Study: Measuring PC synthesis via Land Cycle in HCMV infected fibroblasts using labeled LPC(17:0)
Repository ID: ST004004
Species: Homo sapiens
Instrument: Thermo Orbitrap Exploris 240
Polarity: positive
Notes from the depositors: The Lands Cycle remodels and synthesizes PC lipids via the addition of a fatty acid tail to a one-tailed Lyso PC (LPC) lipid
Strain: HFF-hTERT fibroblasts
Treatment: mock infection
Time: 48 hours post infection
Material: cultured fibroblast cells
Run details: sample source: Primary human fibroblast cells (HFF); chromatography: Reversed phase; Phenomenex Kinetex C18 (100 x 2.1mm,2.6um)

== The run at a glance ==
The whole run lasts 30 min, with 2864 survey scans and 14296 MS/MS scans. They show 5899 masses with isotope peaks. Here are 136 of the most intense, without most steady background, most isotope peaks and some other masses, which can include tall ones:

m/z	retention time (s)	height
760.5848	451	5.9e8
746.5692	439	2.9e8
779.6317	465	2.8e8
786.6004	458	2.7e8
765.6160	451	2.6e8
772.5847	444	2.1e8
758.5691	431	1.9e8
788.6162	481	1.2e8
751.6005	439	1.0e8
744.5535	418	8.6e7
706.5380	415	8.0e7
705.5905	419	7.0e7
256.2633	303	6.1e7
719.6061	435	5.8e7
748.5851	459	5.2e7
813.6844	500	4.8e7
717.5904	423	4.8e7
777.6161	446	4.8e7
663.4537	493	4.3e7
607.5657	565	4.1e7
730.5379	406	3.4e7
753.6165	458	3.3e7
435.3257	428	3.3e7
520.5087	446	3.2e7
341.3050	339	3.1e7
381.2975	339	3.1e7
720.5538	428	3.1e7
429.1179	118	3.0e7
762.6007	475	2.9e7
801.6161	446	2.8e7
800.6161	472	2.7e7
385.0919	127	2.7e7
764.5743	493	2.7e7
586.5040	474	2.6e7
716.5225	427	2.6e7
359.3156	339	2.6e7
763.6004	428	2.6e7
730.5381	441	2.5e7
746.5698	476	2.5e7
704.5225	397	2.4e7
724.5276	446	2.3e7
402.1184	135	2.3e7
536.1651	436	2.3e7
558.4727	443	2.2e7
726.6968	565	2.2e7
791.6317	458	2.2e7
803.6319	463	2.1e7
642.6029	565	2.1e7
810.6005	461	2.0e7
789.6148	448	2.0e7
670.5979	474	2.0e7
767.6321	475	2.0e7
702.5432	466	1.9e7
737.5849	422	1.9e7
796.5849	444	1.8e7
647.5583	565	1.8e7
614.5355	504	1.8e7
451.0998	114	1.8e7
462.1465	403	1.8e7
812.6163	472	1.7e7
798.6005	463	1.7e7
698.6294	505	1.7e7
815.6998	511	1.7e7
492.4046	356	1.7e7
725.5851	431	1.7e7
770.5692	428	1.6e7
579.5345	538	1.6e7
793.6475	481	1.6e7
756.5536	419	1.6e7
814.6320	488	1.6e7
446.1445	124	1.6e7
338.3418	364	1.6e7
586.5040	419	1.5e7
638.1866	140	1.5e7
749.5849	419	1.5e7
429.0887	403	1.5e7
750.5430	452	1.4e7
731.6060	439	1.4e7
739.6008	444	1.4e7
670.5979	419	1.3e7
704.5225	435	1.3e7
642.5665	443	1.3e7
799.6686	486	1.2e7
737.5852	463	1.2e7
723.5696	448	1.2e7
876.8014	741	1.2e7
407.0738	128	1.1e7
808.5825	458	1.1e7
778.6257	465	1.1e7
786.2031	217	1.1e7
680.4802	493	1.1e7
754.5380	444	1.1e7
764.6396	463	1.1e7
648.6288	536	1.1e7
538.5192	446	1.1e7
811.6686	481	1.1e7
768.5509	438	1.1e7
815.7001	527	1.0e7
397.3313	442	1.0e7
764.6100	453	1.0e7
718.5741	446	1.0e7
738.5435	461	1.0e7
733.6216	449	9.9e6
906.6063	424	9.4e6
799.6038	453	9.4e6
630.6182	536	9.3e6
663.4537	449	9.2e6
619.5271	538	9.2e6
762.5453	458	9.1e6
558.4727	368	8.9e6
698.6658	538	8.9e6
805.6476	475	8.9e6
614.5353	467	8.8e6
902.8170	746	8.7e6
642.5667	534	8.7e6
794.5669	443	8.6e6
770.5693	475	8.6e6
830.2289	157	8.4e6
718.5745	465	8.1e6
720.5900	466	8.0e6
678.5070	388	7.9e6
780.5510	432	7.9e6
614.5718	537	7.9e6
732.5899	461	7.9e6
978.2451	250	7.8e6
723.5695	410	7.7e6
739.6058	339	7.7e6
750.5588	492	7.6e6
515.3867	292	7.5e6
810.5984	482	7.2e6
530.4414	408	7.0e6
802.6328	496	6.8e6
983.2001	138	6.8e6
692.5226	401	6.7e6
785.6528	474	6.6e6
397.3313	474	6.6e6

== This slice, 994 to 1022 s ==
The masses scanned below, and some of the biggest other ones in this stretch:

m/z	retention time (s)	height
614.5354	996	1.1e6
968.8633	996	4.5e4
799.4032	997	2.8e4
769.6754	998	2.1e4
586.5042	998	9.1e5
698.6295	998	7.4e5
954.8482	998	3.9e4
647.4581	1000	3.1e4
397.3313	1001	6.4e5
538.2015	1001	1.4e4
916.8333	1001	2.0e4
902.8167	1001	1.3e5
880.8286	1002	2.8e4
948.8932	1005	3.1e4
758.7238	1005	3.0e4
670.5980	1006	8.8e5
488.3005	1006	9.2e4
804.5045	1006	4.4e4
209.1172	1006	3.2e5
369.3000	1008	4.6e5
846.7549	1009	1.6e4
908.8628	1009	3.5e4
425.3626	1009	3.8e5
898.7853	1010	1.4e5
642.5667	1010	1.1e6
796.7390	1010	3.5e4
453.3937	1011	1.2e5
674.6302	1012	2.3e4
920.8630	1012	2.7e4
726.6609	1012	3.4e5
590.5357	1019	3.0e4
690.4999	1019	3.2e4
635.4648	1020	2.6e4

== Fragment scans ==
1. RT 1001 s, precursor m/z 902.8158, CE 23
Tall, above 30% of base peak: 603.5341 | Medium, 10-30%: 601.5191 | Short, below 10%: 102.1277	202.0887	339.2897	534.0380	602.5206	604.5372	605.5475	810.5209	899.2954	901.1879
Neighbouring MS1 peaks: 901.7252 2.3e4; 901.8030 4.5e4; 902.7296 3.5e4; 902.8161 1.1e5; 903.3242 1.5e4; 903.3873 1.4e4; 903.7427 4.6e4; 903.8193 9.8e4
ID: [M+NH4]+ of TG 54:3, C57H104O6 (rule-based lipid annotation).

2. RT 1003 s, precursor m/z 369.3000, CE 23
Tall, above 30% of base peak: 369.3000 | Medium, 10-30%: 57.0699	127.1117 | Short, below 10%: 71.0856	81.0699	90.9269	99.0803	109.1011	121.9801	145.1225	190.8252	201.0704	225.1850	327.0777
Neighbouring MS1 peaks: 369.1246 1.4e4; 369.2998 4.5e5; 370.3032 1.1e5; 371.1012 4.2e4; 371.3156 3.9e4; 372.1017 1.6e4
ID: Composition C22H41O4+; not identified further. May be an in-source fragment.

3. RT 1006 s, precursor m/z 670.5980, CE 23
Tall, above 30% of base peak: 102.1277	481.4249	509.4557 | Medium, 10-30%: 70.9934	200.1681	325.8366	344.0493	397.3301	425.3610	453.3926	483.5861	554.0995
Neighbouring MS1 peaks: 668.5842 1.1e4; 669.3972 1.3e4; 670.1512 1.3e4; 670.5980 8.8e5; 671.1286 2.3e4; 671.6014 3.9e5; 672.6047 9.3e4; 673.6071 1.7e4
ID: Composition C40H80NO6+; not identified further. Likely class: Glycerolipids.

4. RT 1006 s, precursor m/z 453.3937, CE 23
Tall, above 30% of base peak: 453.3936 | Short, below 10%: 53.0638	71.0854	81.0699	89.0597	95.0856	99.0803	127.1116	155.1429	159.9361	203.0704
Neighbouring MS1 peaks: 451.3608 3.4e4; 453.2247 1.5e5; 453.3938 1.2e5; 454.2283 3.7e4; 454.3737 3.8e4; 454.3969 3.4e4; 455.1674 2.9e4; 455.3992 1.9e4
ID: Composition C28H53O4+; not identified further. May be an in-source fragment.

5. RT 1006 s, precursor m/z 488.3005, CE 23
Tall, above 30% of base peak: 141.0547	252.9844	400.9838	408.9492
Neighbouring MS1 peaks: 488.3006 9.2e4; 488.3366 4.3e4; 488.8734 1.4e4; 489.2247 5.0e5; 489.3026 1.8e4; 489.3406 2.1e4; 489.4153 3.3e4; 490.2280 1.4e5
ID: Ion formula probably C28H42NO6+.

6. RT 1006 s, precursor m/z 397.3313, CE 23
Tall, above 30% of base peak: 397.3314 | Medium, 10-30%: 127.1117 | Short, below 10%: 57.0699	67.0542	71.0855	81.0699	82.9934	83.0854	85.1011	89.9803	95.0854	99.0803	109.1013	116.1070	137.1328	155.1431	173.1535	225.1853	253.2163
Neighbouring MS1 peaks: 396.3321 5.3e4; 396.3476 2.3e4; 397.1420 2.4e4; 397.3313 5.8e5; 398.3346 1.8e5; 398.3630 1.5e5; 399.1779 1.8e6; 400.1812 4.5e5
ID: Composition C24H45O4+; not identified further. May be an in-source fragment.

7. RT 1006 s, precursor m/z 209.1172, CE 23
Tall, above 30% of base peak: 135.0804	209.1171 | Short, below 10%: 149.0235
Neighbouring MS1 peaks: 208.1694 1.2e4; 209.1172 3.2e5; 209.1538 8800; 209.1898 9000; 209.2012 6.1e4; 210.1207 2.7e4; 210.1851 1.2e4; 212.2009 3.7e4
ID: Composition C12H17O3+; not identified further.

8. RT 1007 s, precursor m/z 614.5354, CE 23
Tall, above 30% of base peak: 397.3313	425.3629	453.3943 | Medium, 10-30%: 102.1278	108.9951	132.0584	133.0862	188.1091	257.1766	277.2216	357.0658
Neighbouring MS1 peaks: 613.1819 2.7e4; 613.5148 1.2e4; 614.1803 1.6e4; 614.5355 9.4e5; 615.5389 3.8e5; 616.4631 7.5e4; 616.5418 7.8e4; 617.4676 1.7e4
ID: Composition C36H72NO6+; not identified further.

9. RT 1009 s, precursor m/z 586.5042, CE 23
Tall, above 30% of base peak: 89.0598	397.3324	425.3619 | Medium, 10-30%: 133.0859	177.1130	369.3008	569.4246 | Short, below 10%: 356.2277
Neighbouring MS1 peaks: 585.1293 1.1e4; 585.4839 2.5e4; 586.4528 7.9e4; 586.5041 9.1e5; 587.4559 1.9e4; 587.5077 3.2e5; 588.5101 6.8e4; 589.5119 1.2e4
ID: Ion formula probably C34H68NO6+.

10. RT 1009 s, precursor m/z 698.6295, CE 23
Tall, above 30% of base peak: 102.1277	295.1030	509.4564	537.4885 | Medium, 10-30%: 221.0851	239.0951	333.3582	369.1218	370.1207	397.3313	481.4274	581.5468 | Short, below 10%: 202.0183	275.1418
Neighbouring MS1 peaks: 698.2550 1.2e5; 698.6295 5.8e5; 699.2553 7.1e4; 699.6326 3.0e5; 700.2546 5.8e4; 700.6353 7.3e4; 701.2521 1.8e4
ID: Composition C42H84NO6+; not identified further.

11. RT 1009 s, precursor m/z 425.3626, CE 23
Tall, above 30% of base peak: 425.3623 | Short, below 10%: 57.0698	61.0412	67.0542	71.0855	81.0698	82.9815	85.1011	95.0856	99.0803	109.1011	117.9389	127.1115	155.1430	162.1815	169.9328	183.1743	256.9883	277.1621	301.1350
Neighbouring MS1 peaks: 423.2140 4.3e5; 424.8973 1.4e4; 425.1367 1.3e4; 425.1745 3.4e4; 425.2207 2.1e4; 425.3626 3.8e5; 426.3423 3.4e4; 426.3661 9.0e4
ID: Composition C26H49O4+; not identified further. May be an in-source fragment.

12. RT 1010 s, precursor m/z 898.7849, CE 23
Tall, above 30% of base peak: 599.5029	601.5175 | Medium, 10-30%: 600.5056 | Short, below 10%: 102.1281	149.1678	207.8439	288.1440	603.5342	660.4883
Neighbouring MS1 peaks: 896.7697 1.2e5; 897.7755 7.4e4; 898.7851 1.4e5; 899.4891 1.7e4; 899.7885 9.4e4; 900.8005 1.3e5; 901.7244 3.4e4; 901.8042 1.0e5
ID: C57H104NO6+; most likely C57H100O6 as [M+NH4]+. No structure assigned. Likely class: Glycerolipids.

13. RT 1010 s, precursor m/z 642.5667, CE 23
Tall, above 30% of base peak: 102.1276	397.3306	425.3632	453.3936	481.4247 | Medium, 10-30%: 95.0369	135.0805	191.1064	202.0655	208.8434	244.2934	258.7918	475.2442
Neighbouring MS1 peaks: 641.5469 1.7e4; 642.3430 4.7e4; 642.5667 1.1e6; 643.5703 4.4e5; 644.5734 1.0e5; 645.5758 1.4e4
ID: Composition C38H76NO6+; not identified further. Likely class: Glycerolipids.

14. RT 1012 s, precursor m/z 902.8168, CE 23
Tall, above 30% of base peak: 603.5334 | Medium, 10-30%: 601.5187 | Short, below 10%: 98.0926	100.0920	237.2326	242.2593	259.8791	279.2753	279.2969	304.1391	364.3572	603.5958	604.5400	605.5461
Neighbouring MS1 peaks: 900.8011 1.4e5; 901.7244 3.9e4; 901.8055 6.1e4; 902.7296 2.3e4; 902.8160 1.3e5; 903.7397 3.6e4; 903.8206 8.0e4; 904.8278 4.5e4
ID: triacylglycerol; TG 54:3; C57H104O6; [M+NH4]+.

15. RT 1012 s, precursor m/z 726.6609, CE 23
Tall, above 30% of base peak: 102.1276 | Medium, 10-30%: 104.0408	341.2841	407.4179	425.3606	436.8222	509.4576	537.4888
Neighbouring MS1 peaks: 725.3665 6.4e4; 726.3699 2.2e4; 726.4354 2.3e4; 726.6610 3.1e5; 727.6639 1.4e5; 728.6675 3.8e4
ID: Composition C44H88NO6+; not identified further.

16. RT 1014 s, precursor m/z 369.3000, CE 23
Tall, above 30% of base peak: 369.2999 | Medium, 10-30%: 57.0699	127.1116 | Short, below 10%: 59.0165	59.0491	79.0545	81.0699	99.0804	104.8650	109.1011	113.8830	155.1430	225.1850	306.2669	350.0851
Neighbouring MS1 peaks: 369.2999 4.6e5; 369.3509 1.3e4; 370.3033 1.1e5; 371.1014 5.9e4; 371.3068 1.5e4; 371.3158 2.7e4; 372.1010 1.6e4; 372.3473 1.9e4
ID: Composition C22H41O4+; not identified further. May be an in-source fragment.

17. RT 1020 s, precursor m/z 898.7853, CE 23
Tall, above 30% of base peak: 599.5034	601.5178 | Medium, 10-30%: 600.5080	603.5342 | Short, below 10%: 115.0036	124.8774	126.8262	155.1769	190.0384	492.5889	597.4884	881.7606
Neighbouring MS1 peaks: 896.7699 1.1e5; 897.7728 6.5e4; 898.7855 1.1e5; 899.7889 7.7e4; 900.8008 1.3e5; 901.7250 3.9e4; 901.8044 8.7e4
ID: Lipid: TG 54:5 (C57H100O6, [M+NH4]+).

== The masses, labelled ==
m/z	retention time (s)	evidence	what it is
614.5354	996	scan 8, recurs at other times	C36H72NO6+ (perhaps background, or a peak's tail)
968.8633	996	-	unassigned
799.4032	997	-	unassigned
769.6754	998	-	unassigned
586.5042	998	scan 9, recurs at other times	tentatively C34H68NO6+ (perhaps background, or a peak's tail)
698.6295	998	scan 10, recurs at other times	C42H84NO6+ (perhaps background, or a peak's tail)
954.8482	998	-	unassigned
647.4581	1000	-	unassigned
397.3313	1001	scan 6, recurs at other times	C24H45O4+ (perhaps background, or a peak's tail)
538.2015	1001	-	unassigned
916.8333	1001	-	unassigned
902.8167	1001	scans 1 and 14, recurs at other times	TG 54:3, C57H104O6 [M+NH4]+ (perhaps background, or a peak's tail)
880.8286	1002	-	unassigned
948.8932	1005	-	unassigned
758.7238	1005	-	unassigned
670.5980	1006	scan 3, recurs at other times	C40H80NO6+ (perhaps background, or a peak's tail)
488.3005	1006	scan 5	tentatively C28H42NO6+
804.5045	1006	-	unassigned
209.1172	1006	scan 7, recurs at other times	C12H17O3+ (perhaps background, or a peak's tail)
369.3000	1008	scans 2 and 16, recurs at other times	C22H41O4+ (perhaps background, or a peak's tail)
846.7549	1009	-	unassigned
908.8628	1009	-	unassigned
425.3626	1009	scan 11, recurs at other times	C26H49O4+ (perhaps background, or a peak's tail)
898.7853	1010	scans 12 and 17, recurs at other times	TG 54:5, C57H100O6 [M+NH4]+ (perhaps background, or a peak's tail)
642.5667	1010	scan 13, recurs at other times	C38H76NO6+ (perhaps background, or a peak's tail)
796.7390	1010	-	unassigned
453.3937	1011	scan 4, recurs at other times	C28H53O4+ (perhaps background, or a peak's tail)
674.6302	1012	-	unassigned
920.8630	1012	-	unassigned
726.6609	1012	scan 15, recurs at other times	C44H88NO6+ (perhaps background, or a peak's tail)
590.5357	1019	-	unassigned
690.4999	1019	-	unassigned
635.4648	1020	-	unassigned